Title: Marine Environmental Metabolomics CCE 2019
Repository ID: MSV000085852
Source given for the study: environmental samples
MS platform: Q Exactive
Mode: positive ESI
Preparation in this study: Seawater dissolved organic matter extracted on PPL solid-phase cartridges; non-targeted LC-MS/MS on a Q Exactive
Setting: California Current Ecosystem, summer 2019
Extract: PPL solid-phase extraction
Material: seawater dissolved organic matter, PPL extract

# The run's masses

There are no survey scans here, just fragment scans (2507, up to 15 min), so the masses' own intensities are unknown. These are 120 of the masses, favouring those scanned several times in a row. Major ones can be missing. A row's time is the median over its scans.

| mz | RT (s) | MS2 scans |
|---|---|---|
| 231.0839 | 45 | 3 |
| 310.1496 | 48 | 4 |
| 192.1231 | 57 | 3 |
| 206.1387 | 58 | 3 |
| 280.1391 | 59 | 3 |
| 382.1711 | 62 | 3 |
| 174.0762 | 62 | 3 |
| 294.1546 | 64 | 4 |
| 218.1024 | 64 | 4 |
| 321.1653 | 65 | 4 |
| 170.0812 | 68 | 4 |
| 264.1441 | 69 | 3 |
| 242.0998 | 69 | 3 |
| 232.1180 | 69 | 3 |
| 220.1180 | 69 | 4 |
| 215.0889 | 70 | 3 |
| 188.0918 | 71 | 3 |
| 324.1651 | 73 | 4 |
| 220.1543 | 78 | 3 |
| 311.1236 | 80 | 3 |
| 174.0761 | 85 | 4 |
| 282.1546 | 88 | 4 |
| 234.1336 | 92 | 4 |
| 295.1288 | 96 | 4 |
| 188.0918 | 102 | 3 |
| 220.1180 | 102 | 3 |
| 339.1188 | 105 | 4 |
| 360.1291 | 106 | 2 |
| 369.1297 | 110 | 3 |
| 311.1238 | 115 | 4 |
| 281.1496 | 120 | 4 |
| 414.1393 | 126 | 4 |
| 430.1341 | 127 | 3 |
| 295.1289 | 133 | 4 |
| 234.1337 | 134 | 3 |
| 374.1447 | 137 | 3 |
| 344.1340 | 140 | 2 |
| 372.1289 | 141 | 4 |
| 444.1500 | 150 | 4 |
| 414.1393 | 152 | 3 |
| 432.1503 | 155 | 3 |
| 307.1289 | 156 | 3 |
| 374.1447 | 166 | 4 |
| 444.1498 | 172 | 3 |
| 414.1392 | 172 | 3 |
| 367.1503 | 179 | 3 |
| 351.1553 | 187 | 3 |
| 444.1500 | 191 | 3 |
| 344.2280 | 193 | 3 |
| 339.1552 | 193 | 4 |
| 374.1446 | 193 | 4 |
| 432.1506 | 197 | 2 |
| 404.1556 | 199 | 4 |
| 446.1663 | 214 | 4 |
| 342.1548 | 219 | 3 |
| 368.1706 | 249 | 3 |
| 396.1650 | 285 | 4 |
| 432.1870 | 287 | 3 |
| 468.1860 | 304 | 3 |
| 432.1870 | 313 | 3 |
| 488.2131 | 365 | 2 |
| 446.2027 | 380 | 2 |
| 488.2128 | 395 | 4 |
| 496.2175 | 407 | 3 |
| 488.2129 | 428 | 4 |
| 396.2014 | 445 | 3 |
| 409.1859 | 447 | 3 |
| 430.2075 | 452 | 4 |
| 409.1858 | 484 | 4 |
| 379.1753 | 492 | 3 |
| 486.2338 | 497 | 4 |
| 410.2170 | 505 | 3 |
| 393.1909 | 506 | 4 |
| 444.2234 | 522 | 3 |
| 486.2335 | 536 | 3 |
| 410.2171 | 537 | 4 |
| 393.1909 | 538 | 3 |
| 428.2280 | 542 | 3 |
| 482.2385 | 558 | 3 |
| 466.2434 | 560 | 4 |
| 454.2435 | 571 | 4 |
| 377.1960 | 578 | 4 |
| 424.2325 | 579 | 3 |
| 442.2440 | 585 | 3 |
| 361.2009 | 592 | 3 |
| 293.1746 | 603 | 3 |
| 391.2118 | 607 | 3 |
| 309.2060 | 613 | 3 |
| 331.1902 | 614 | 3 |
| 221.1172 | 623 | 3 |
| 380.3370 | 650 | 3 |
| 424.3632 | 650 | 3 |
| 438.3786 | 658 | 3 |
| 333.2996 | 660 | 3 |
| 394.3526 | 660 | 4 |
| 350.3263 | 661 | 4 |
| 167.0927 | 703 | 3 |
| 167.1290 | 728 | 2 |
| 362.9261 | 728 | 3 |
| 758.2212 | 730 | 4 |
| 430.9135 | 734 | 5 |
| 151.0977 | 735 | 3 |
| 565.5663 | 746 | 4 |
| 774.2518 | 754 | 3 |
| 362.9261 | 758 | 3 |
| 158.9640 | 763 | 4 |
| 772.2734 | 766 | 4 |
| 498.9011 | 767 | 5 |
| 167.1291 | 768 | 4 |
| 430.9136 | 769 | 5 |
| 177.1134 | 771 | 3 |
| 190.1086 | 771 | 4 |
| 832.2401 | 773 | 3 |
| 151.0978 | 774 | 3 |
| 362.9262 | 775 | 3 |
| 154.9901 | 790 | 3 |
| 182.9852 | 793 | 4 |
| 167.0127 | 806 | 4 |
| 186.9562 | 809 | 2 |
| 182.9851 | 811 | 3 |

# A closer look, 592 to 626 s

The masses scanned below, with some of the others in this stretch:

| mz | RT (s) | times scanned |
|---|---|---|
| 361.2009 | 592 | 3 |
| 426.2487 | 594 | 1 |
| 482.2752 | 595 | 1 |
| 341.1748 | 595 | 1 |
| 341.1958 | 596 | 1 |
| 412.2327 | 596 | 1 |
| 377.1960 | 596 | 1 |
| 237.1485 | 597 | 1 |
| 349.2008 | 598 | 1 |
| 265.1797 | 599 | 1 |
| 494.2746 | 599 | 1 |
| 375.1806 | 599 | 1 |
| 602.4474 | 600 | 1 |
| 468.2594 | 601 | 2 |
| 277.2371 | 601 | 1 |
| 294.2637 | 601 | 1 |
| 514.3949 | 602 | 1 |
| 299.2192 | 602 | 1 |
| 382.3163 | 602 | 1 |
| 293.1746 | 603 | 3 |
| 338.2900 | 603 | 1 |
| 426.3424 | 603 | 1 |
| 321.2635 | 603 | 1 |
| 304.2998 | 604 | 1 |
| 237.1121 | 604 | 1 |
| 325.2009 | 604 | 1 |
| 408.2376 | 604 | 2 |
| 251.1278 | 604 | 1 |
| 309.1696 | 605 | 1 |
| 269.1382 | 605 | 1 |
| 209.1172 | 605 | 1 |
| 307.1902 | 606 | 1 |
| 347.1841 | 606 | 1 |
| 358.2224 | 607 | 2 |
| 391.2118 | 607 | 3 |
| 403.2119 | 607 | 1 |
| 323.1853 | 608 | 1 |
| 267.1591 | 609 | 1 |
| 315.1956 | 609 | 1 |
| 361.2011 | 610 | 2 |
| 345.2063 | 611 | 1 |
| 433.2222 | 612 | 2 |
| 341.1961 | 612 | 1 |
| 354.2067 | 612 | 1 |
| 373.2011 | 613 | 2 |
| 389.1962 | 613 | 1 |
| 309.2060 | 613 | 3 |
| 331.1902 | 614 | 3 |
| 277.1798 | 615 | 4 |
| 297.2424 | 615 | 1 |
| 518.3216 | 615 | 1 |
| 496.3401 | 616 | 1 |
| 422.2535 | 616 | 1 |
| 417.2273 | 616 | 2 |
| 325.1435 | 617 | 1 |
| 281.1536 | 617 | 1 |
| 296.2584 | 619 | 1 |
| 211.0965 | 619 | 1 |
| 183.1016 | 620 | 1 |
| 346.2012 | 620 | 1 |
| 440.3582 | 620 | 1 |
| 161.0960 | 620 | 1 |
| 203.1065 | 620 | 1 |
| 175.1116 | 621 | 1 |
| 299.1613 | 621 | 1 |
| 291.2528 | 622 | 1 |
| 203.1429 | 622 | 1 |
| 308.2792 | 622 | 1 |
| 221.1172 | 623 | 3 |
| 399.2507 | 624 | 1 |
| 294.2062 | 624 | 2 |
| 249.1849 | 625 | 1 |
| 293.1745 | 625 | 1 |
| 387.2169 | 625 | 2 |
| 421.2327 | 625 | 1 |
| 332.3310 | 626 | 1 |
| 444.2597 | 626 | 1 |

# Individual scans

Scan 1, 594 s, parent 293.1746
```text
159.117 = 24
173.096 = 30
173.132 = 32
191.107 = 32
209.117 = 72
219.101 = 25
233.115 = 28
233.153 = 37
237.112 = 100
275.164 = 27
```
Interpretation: Ion C17H25O4+, likely [M+H]+ of C17H24O4; structure open.
Peaks:
- 275.164: C17H23O3+ (H2O lost)
- 237.112: C13H17O4+ (C4H8 lost)
- 209.117: C12H17O3+ (C5H8O lost)
- 191.107: C12H15O2+
- 173.132: C13H17+
- 173.096: C12H13O+
- 159.117: C12H15+

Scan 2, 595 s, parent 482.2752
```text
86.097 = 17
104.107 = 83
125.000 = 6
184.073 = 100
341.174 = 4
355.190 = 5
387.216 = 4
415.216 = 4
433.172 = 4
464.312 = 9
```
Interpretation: Low-mass fragments fit 104.107 C5H14NO+, 86.097 C5H12N+. No confident formula. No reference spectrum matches.

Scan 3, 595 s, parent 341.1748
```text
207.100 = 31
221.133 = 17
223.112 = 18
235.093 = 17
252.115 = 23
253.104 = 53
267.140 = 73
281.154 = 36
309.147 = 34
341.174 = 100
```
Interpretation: Composition C21H25O4+; not identified further.
Peaks:
- 341.174: C21H25O4+ precursor
- 281.154: C19H21O2+ (C2H4O2 lost)
- 252.115: C17H16O2+•
- 223.112: C16H15O+
- 221.133: C17H17+

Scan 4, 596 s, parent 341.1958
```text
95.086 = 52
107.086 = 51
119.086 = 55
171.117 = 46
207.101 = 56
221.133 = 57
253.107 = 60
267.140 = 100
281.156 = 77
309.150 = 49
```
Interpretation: Tentative composition C18H29O6+.
Peaks:
- 253.107: C13H17O5+ (C5H12O lost)
- 221.133: C17H17+
- 171.117: C13H15+
- 119.086: C9H11+
- 107.086: C8H11+
- 95.086: C7H11+

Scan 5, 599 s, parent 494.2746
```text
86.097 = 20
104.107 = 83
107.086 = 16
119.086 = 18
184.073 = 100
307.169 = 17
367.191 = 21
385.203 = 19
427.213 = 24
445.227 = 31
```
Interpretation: Low-mass fragments fit 119.086 C9H11+, 107.086 C8H11+, 104.107 C5H14NO+, 86.097 C5H12N+. No confident formula. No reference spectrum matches.

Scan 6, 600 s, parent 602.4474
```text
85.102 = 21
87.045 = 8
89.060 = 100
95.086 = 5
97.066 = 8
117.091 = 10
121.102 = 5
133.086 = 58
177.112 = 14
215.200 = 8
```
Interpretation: [M+NH4]+ of C29H60O11; a weak lead is CCCCCCCCCOCCOCCOCCOCCOCCOCCOCCOCCOCCOCCO or something close to it. Likely class: Organooxygen compounds.
Peaks:
- 215.200: C13H27O2+
- 177.112: C8H17O4+
- 133.086: C6H13O3+
- 121.102: C9H13+
- 117.091: C6H13O2+
- 97.066: C6H9O+
- 95.086: C7H11+
- 89.060: C4H9O2+
- 87.045: C4H7O2+
- 85.102: C6H13+
Structure candidates for C29H60O11 [M+NH4]+, most likely first:
- CCCCCCCCCOCCOCCOCCOCCOCCOCCOCCOCCOCCOCCO 0.27
- something else 0.73

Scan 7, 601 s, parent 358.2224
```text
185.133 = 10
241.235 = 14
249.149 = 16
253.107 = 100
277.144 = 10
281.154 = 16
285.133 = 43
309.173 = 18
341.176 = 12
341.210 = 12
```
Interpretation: Tentative composition C18H32NO6+. Much of the strong signal is not assigned to this ion.

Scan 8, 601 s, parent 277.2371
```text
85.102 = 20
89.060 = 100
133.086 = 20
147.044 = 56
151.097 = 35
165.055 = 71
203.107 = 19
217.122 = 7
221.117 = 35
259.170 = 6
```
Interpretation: Composition C15H33O4+; not identified further. A better scan would help confirm this.

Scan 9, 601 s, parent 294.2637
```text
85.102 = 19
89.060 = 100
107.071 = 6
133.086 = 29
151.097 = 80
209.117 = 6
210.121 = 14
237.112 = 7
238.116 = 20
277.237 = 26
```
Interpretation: Tentatively 2-[2-(2-nonoxyethoxy)ethoxy]ethanol, CCCCCCCCCOCCOCCOCCO (C15H32O4, [M+NH4]+). Likely class: Organooxygen compounds.
Peaks:
- 277.237: C15H33O4+ (NH3 lost)
- 151.097: C6H15O4+
- 107.071: C4H11O3+
- 85.102: C6H13+
Structure candidates for C15H32O4 [M+NH4]+, most likely first:
- 2-[2-(2-nonoxyethoxy)ethoxy]ethanol, CCCCCCCCCOCCOCCOCCO 0.57
- 2-[2-[2-(7-methyloctoxy)ethoxy]ethoxy]ethanol, CC(C)CCCCCCOCCOCCOCCO 0.03
- something else 0.40

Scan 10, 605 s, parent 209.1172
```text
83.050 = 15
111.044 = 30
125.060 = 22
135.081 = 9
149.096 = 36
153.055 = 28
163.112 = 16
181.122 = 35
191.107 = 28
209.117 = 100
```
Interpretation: Composition C12H17O3+; not identified further.
Peaks:
- 209.117: C12H17O3+ precursor
- 191.107: C12H15O2+ (H2O lost)
- 181.122: C11H17O2+ (CO lost)
- 163.112: C11H15O+ (CH2O2 lost)
- 153.055: C8H9O3+ (C4H8 lost)
- 149.096: C10H13O+ (C2H4O2 lost)
- 135.081: C9H11O+ (C3H6O2 lost)
- 125.060: C7H9O2+ (C5H8O lost)
- 111.044: C6H7O2+ (C6H10O lost)
- 83.050: C5H7O+

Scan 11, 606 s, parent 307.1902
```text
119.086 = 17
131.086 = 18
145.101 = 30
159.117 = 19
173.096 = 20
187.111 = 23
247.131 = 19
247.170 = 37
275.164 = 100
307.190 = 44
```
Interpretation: Composition C18H27O4+; not identified further.
Peaks:
- 307.190: C18H27O4+ precursor
- 275.164: C17H23O3+ (CH4O lost)
- 247.170: C16H23O2+ (C2H4O2 lost)
- 187.111: C13H15O+
- 173.096: C12H13O+
- 159.117: C12H15+
- 145.101: C11H13+
- 131.086: C10H11+
- 119.086: C9H11+

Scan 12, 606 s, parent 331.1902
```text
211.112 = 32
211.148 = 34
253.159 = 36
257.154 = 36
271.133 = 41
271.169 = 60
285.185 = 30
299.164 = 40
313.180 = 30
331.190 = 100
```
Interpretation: Composition C20H27O4+; not identified further.
Peaks:
- 331.190: C20H27O4+ precursor
- 313.180: C20H25O3+ (H2O lost)
- 299.164: C19H23O3+ (CH4O lost)
- 285.185: C19H25O2+ (CH2O2 lost)
- 271.169: C18H23O2+ (C2H4O2 lost)
- 271.133: C17H19O3+ (C3H8O lost)
- 257.154: C17H21O2+ (C3H6O2 lost)
- 253.159: C18H21O+ (C2H6O3 lost)
- 211.148: C16H19+
- 211.112: C15H15O+

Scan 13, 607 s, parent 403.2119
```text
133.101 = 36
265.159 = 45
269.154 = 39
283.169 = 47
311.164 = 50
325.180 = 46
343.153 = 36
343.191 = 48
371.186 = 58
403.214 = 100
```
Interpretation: Composition C23H31O6+; not identified further.
Peaks:
- 403.214: C23H31O6+ precursor
- 371.186: C22H27O5+ (CH4O lost)
- 343.191: C21H27O4+ (C2H4O2 lost)
- 325.180: C21H25O3+ (C2H6O3 lost)
- 311.164: C20H23O3+ (C3H8O3 lost)
- 283.169: C19H23O2+
- 269.154: C18H21O2+
- 265.159: C19H21O+
- 133.101: C10H13+

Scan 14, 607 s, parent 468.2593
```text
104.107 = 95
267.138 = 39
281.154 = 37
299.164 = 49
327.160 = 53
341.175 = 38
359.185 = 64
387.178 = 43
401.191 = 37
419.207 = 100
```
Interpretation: Composition C24H38NO8+; not identified further.
Peaks:
- 419.207: C23H31O7+
- 341.175: C21H25O4+

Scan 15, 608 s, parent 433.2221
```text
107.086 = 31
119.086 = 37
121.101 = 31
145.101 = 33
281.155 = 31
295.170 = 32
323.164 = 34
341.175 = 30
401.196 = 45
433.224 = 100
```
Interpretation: Composition C24H33O7+; not identified further.
Peaks:
- 433.224: C24H33O7+ precursor
- 401.196: C23H29O6+ (CH4O lost)
- 341.175: C21H25O4+ (C3H8O3 lost)
- 323.164: C21H23O3+
- 295.170: C20H23O2+
- 281.155: C19H21O2+
- 145.101: C11H13+
- 121.101: C9H13+
- 119.086: C9H11+
- 107.086: C8H11+

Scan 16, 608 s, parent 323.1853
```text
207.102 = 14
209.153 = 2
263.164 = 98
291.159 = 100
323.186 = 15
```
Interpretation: Ion C18H27O5+, likely [M+H]+ of C18H26O5; structure open.
Peaks:
- 323.186: C18H27O5+ precursor
- 291.159: C17H23O4+ (CH4O lost)
- 263.164: C16H23O3+ (C2H4O2 lost)
- 207.102: C12H15O3+

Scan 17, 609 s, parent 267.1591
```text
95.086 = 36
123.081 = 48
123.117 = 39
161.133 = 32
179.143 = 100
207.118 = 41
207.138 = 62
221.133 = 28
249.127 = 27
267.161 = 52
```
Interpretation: Composition C15H23O4+; not identified further.
Peaks:
- 267.161: C15H23O4+ precursor
- 207.138: C13H19O2+ (C2H4O2 lost)
- 179.143: C12H19O+ (C3H4O3 lost)
- 161.133: C12H17+
- 123.117: C9H15+
- 123.081: C8H11O+
- 95.086: C7H11+

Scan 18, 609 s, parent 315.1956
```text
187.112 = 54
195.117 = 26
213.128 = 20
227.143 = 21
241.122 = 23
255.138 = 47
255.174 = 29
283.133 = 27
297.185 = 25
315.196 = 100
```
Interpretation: Composition C20H27O3+; not identified further.
Peaks:
- 315.196: C20H27O3+ precursor
- 297.185: C20H25O2+ (H2O lost)
- 255.174: C18H23O+ (C2H4O2 lost)
- 255.138: C17H19O2+ (C3H8O lost)
- 241.122: C16H17O2+ (C4H10O lost)
- 227.143: C16H19O+ (C4H8O2 lost)
- 213.128: C15H17O+
- 195.117: C15H15+
- 187.112: C13H15O+

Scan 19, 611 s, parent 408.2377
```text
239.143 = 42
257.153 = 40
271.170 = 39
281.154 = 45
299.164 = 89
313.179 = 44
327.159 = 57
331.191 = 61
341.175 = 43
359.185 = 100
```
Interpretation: Ion C22H34NO6+, likely [M+NH4]+ of C22H30O6; structure open.
Peaks:
- 359.185: C21H27O5+
- 341.175: C21H25O4+
- 331.191: C20H27O4+ (C2H7NO2 lost)
- 327.159: C20H23O4+
- 299.164: C19H23O3+
- 281.154: C19H21O2+
- 271.170: C18H23O2+
- 257.153: C17H21O2+

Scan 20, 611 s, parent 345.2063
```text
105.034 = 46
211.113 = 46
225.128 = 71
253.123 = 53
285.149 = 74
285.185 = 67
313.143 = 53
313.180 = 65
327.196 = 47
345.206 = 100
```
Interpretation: Composition C21H29O4+; not identified further.
Peaks:
- 345.206: C21H29O4+ precursor
- 327.196: C21H27O3+ (H2O lost)
- 313.180: C20H25O3+ (CH4O lost)
- 285.185: C19H25O2+ (C2H4O2 lost)
- 285.149: C18H21O3+ (C3H8O lost)
- 225.128: C16H17O+
- 211.113: C15H15O+
- 105.034: C7H5O+

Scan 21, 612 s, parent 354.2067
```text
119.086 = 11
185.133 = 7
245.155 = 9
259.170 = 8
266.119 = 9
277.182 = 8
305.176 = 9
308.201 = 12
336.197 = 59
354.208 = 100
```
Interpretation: Composition C22H28NO3+; not identified further.
Peaks:
- 354.208: C22H28NO3+ precursor
- 336.197: C22H26NO2+ (H2O lost)
- 308.201: C21H26NO+ (CH2O2 lost)
- 266.119: C17H16NO2+ (C5H12O lost)
- 259.170: C17H23O2+ (C5H5NO lost)
- 245.155: C16H21O2+
- 185.133: C14H17+
- 119.086: C9H11+

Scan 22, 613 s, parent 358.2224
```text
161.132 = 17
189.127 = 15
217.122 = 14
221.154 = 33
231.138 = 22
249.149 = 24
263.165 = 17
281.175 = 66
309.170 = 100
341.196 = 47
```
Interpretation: Ion C18H32NO6+, likely [M+NH4]+ of C18H28O6; structure open.
Peaks:
- 341.196: C18H29O6+ (NH3 lost)
- 309.170: C17H25O5+
- 281.175: C16H25O4+ (C2H7NO2 lost)
- 263.165: C16H23O3+
- 249.149: C15H21O3+
- 231.138: C15H19O2+
- 221.154: C14H21O2+
- 189.127: C13H17O+
- 161.132: C12H17+

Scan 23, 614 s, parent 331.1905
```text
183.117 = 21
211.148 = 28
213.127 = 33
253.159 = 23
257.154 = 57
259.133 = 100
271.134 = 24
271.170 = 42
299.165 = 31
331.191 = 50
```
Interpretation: Composition C20H27O4+; not identified further.
Peaks:
- 331.191: C20H27O4+ precursor
- 299.165: C19H23O3+ (CH4O lost)
- 271.170: C18H23O2+ (C2H4O2 lost)
- 271.134: C17H19O3+ (C3H8O lost)
- 259.133: C16H19O3+ (C4H8O lost)
- 257.154: C17H21O2+ (C3H6O2 lost)
- 253.159: C18H21O+ (C2H6O3 lost)
- 213.127: C15H17O+
- 211.148: C16H19+
- 183.117: C14H15+

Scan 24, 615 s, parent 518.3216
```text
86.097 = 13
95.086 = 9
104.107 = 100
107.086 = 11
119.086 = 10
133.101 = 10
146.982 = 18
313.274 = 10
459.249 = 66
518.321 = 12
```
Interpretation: [M+Na]+ of LPC 16:0, C24H50NO7P.
Peaks:
- 518.321: C24H50NNaO7P+ precursor
- 459.249: C21H41NaO7P+ (C3H9N lost)
- 313.274: C19H37O3+
- 146.982: C2H5NaO4P+
- 133.101: C10H13+
- 119.086: C9H11+
- 107.086: C8H11+
- 104.107: C5H14NO+
- 95.086: C7H11+
- 86.097: C5H12N+

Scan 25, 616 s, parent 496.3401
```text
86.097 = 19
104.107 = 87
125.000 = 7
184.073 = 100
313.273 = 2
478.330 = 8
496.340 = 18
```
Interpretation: Appears at about the same time as scan 24, and together they fit one molecule, C24H50NO7P, as [M+Na]+ there and [M+H]+ here. LPC 16:0, C24H50NO7P, [M+H]+; lysophosphatidylcholine by its class-specific fragments.
Peaks:
- 496.340: C24H51NO7P+ precursor
- 478.330: C24H49NO6P+ (H2O lost)
- 184.073: C5H15NO4P+
- 125.000: C2H6O4P+
- 104.107: C5H14NO+
- 86.097: C5H12N+

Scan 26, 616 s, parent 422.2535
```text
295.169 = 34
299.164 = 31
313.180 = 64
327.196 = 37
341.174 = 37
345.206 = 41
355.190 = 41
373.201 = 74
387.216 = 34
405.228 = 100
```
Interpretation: Composition C23H36NO6+; not identified further.
Peaks:
- 405.228: C23H33O6+ (NH3 lost)
- 373.201: C22H29O5+
- 355.190: C22H27O4+
- 345.206: C21H29O4+ (C2H7NO2 lost)
- 327.196: C21H27O3+
- 313.180: C20H25O3+
- 295.169: C20H23O2+

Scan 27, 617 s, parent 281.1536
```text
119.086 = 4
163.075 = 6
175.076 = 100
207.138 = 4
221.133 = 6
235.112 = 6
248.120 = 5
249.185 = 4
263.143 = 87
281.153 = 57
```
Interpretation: Composition C19H21O2+; not identified further.
Peaks:
- 281.153: C19H21O2+ precursor
- 263.143: C19H19O+ (H2O lost)
- 235.112: C17H15O+ (C2H6O lost)
- 221.133: C17H17+ (C2H4O2 lost)
- 175.076: C11H11O2+
- 163.075: C10H11O2+
- 119.086: C9H11+

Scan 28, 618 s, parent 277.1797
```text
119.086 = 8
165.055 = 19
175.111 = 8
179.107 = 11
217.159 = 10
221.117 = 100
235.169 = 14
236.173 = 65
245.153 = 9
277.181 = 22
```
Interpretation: Composition C17H25O3+; not identified further.
Peaks:
- 277.181: C17H25O3+ precursor
- 235.169: C15H23O2+ (C2H2O lost)
- 221.117: C13H17O3+ (C4H8 lost)
- 217.159: C15H21O+ (C2H4O2 lost)
- 179.107: C11H15O2+ (C6H10O lost)
- 175.111: C12H15O+
- 165.055: C9H9O3+
- 119.086: C9H11+

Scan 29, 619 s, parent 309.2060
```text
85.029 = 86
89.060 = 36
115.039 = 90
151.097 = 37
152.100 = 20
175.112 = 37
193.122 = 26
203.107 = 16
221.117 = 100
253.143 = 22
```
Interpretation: Composition C18H29O4+; not identified further.
Peaks:
- 253.143: C14H21O4+ (C4H8 lost)
- 221.117: C13H17O3+ (C5H12O lost)
- 193.122: C12H17O2+
- 175.112: C12H15O+
- 151.097: C6H15O4+
- 115.039: C5H7O3+
- 85.029: C4H5O2+

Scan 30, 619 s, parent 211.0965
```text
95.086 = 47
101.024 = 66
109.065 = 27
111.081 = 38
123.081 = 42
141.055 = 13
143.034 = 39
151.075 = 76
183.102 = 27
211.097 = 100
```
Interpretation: Composition C11H15O4+; not identified further.
Peaks:
- 211.097: C11H15O4+ precursor
- 183.102: C10H15O3+ (CO lost)
- 151.075: C9H11O2+ (C2H4O2 lost)
- 143.034: C6H7O4+ (C5H8 lost)
- 141.055: C7H9O3+ (C4H6O lost)
- 123.081: C8H11O+ (C3H4O3 lost)
- 111.081: C7H11O+
- 109.065: C7H9O+
- 101.024: C4H5O3+
- 95.086: C7H11+

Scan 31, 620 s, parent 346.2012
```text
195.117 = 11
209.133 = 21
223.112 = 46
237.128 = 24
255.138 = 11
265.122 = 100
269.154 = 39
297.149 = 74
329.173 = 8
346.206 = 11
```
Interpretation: Ion C20H28NO4+, likely [M+NH4]+ of C20H24O4; structure open.
Peaks:
- 346.206: C20H28NO4+ precursor
- 297.149: C19H21O3+
- 269.154: C18H21O2+ (C2H7NO2 lost)
- 265.122: C18H17O2+
- 255.138: C17H19O2+ (C3H9NO2 lost)
- 237.128: C17H17O+
- 209.133: C16H17+
- 195.117: C15H15+

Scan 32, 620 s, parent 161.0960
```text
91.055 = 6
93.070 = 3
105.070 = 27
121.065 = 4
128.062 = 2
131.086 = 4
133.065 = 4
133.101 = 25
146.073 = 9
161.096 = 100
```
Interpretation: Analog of 4-Phenyl-3-buten-2-one (CC(=O)C=Cc1ccccc1); mass difference +14.0157, +CH2. Formula C11H12O, [M+H]+. Suggests one more CH2 (methylated form or homolog). The scaffold is a hypothesis.
Peaks:
- 161.096: C11H13O+ precursor
- 146.073: C10H10O+•
- 133.101: C10H13+ (CO lost)
- 131.086: C10H11+ (CH2O lost)
- 121.065: C8H9O+ (C3H4 lost)
- 105.070: C8H9+ (C3H4O lost)
- 93.070: C7H9+ (C4H4O lost)
- 91.055: C7H7+ (C4H6O lost)

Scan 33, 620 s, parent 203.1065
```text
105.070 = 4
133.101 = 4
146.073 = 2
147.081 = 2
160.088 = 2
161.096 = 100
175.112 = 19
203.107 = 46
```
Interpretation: Composition C13H15O2+; not identified further.
Peaks:
- 203.107: C13H15O2+ precursor
- 175.112: C12H15O+ (CO lost)
- 161.096: C11H13O+ (C2H2O lost)
- 133.101: C10H13+ (C3H2O2 lost)
- 105.070: C8H9+ (C5H6O2 lost)

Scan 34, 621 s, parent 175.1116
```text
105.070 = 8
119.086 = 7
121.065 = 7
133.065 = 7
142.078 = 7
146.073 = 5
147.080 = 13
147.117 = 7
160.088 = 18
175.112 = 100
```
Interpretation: Composition C12H15O+; not identified further.
Peaks:
- 175.112: C12H15O+ precursor
- 160.088: C11H12O+•
- 147.117: C11H15+ (CO lost)
- 147.080: C10H11O+ (C2H4 lost)
- 146.073: C10H10O+•
- 142.078: C11H10+•
- 133.065: C9H9O+ (C3H6 lost)
- 121.065: C8H9O+ (C4H6 lost)
- 119.086: C9H11+ (C3H4O lost)
- 105.070: C8H9+ (C4H6O lost)

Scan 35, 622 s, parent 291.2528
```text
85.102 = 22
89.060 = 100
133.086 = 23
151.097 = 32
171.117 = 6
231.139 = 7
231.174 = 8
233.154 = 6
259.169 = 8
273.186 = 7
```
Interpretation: Ion C16H35O4+, likely [M+H]+ of C16H34O4; structure open. Likely class: Organooxygen compounds.
Peaks:
- 151.097: C6H15O4+
- 85.102: C6H13+

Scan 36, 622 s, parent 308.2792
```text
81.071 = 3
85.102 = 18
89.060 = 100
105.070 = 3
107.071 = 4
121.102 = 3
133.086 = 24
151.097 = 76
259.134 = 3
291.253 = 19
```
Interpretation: Comes out with scan 35, and together they fit one molecule, C16H34O4, as [M+H]+ there and [M+NH4]+ here. [M+NH4]+ of C16H34O4; a weak lead is 2-[2-(2-decoxyethoxy)ethoxy]ethanol, CCCCCCCCCCOCCOCCOCCO or something close to it. Likely class: Organooxygen compounds.
Peaks:
- 291.253: C16H35O4+ (NH3 lost)
- 151.097: C6H15O4+
- 107.071: C4H11O3+
- 85.102: C6H13+

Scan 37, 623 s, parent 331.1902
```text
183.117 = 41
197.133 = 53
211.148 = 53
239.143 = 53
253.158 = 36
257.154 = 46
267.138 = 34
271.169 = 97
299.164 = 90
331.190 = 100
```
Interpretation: Composition C20H27O4+; not identified further.
Peaks:
- 331.190: C20H27O4+ precursor
- 299.164: C19H23O3+ (CH4O lost)
- 271.169: C18H23O2+ (C2H4O2 lost)
- 267.138: C18H19O2+
- 257.154: C17H21O2+ (C3H6O2 lost)
- 239.143: C17H19O+ (C3H8O3 lost)
- 211.148: C16H19+
- 197.133: C15H17+
- 183.117: C14H15+

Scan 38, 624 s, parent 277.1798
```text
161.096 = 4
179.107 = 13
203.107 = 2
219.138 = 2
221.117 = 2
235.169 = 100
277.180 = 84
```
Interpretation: Composition C17H25O3+; not identified further.
Peaks:
- 277.180: C17H25O3+ precursor
- 235.169: C15H23O2+ (C2H2O lost)
- 179.107: C11H15O2+ (C6H10O lost)
- 161.096: C11H13O+

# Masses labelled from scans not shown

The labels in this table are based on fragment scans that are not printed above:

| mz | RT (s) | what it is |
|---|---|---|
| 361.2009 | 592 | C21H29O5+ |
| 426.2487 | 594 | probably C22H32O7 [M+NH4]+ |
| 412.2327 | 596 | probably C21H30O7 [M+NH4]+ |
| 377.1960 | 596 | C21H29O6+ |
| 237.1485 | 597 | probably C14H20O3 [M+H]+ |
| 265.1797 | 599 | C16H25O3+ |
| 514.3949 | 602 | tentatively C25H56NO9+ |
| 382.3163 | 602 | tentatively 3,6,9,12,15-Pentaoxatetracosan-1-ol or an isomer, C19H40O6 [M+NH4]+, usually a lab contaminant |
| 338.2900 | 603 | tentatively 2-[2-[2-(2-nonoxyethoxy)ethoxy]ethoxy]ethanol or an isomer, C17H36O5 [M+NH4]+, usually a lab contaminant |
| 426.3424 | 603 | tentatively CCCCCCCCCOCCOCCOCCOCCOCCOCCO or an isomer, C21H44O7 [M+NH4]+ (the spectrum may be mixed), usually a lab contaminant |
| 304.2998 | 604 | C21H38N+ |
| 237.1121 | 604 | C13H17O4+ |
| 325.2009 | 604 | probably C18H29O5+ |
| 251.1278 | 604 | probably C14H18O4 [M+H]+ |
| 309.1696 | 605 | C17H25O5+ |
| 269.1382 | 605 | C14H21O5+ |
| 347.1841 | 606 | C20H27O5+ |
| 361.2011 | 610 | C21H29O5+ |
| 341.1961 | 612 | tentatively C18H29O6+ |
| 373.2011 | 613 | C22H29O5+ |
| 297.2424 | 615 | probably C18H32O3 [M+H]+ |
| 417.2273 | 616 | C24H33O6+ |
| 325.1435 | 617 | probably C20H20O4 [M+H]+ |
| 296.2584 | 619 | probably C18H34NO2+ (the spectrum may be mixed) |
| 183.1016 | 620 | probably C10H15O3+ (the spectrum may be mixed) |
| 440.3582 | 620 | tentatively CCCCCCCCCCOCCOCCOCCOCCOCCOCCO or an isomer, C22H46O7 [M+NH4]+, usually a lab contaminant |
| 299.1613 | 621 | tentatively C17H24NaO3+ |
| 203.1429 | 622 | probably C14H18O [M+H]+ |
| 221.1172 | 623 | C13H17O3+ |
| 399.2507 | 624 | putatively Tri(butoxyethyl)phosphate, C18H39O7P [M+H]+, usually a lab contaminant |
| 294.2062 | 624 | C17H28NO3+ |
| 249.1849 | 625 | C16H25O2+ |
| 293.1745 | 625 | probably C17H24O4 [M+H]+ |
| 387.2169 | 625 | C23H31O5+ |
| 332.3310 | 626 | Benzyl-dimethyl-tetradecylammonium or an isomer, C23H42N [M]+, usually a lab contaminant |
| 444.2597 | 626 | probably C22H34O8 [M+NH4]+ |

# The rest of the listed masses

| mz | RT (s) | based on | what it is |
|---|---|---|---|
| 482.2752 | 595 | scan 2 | unknown |
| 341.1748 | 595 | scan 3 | C21H25O4+ |
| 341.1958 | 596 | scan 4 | tentatively C18H29O6+ |
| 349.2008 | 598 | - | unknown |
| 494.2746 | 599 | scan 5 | unknown |
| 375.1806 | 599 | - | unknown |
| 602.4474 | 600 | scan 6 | tentatively CCCCCCCCCOCCOCCOCCOCCOCCOCCOCCOCCOCCOCCO or an isomer, C29H60O11 [M+NH4]+, usually a lab contaminant |
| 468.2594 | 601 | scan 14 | C24H38NO8+ |
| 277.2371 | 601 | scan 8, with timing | probably [M+H]+ of the molecule that gives 294.2637 (tentatively 2-[2-(2-nonoxyethoxy)ethoxy]ethanol), usually a lab contaminant |
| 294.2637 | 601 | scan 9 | tentatively 2-[2-(2-nonoxyethoxy)ethoxy]ethanol, C15H32O4 [M+NH4]+, usually a lab contaminant |
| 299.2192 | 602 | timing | probably [M+Na]+ of the molecule that gives 294.2637 (tentatively 2-[2-(2-nonoxyethoxy)ethoxy]ethanol), usually a lab contaminant |
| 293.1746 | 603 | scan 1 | probably C17H24O4 [M+H]+ |
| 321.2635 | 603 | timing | probably [M+H]+ of the molecule that gives 338.2900 (C17H36O5), usually a lab contaminant |
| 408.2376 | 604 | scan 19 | probably C22H30O6 [M+NH4]+ |
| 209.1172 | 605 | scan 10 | C12H17O3+ |
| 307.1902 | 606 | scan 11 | C18H27O4+ |
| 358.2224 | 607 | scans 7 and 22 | probably C18H28O6 [M+NH4]+ |
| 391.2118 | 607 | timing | probably [M+H]+ of the molecule that gives 408.2376 (C22H30O6) |
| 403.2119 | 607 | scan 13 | C23H31O6+ |
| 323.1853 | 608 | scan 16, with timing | probably [M+H-H2O]+ of the molecule that gives 358.2224 (C18H28O6) |
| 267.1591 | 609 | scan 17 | C15H23O4+ |
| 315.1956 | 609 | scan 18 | C20H27O3+ |
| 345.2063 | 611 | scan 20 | C21H29O4+ |
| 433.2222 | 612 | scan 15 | C24H33O7+ |
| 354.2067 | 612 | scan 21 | C22H28NO3+ |
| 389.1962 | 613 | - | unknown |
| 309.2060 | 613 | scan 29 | C18H29O4+ |
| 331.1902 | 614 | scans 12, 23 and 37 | C20H27O4+ |
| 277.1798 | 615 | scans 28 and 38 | C17H25O3+ |
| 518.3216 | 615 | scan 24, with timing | probably [M+Na]+ of the molecule that gives 496.3401 (LPC 16:0) |
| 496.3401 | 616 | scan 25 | LPC 16:0, C24H50NO7P [M+H]+ |
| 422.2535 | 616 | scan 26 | C23H36NO6+ |
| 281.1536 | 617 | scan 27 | C19H21O2+ |
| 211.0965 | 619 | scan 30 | C11H15O4+ |
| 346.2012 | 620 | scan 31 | probably C20H24O4 [M+NH4]+ |
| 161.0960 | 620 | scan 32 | probably C11H12O [M+H]+ |
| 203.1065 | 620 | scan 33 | C13H15O2+ |
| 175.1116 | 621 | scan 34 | C12H15O+ |
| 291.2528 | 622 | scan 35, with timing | probably [M+H]+ of the molecule that gives 308.2792 (tentatively 2-[2-(2-decoxyethoxy)ethoxy]ethanol or an isomer), usually a lab contaminant |
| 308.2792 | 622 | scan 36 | tentatively 2-[2-(2-decoxyethoxy)ethoxy]ethanol or an isomer, C16H34O4 [M+NH4]+, usually a lab contaminant |
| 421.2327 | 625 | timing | probably [M+Na]+ of the molecule that gives 399.2507 (putatively Tri(butoxyethyl)phosphate), usually a lab contaminant |

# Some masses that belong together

- At 601 s, 3 masses probably come from one molecule, tentatively 2-[2-(2-nonoxyethoxy)ethoxy]ethanol (C15H32O4), usually a lab contaminant: 294.2637 [M+NH4]+, 277.2371 [M+H]+ and 299.2192 [M+Na]+.
- At 603 s, 2 masses probably come from one molecule, tentatively 2-[2-[2-(2-nonoxyethoxy)ethoxy]ethoxy]ethanol or an isomer (C17H36O5), usually a lab contaminant: 338.2900 [M+NH4]+ and 321.2635 [M+H]+.
- At 604 s, 2 masses probably come from one molecule, C22H30O6: 408.2376 [M+NH4]+ and 391.2118 [M+H]+.
- At 607 s, 2 masses probably come from one molecule, C18H28O6: 358.2224 [M+NH4]+ and 323.1853 [M+H-H2O]+.
- At 616 s, 2 masses probably come from one molecule, LPC 16:0 (C24H50NO7P): 496.3401 [M+H]+ and 518.3216 [M+Na]+.
- At 622 s, 2 masses probably come from one molecule, tentatively 2-[2-(2-decoxyethoxy)ethoxy]ethanol or an isomer (C16H34O4), usually a lab contaminant: 308.2792 [M+NH4]+ and 291.2528 [M+H]+.
- At 624 s, 2 masses probably come from one molecule, putatively Tri(butoxyethyl)phosphate (C18H39O7P), usually a lab contaminant: 399.2507 [M+H]+ and 421.2327 [M+Na]+.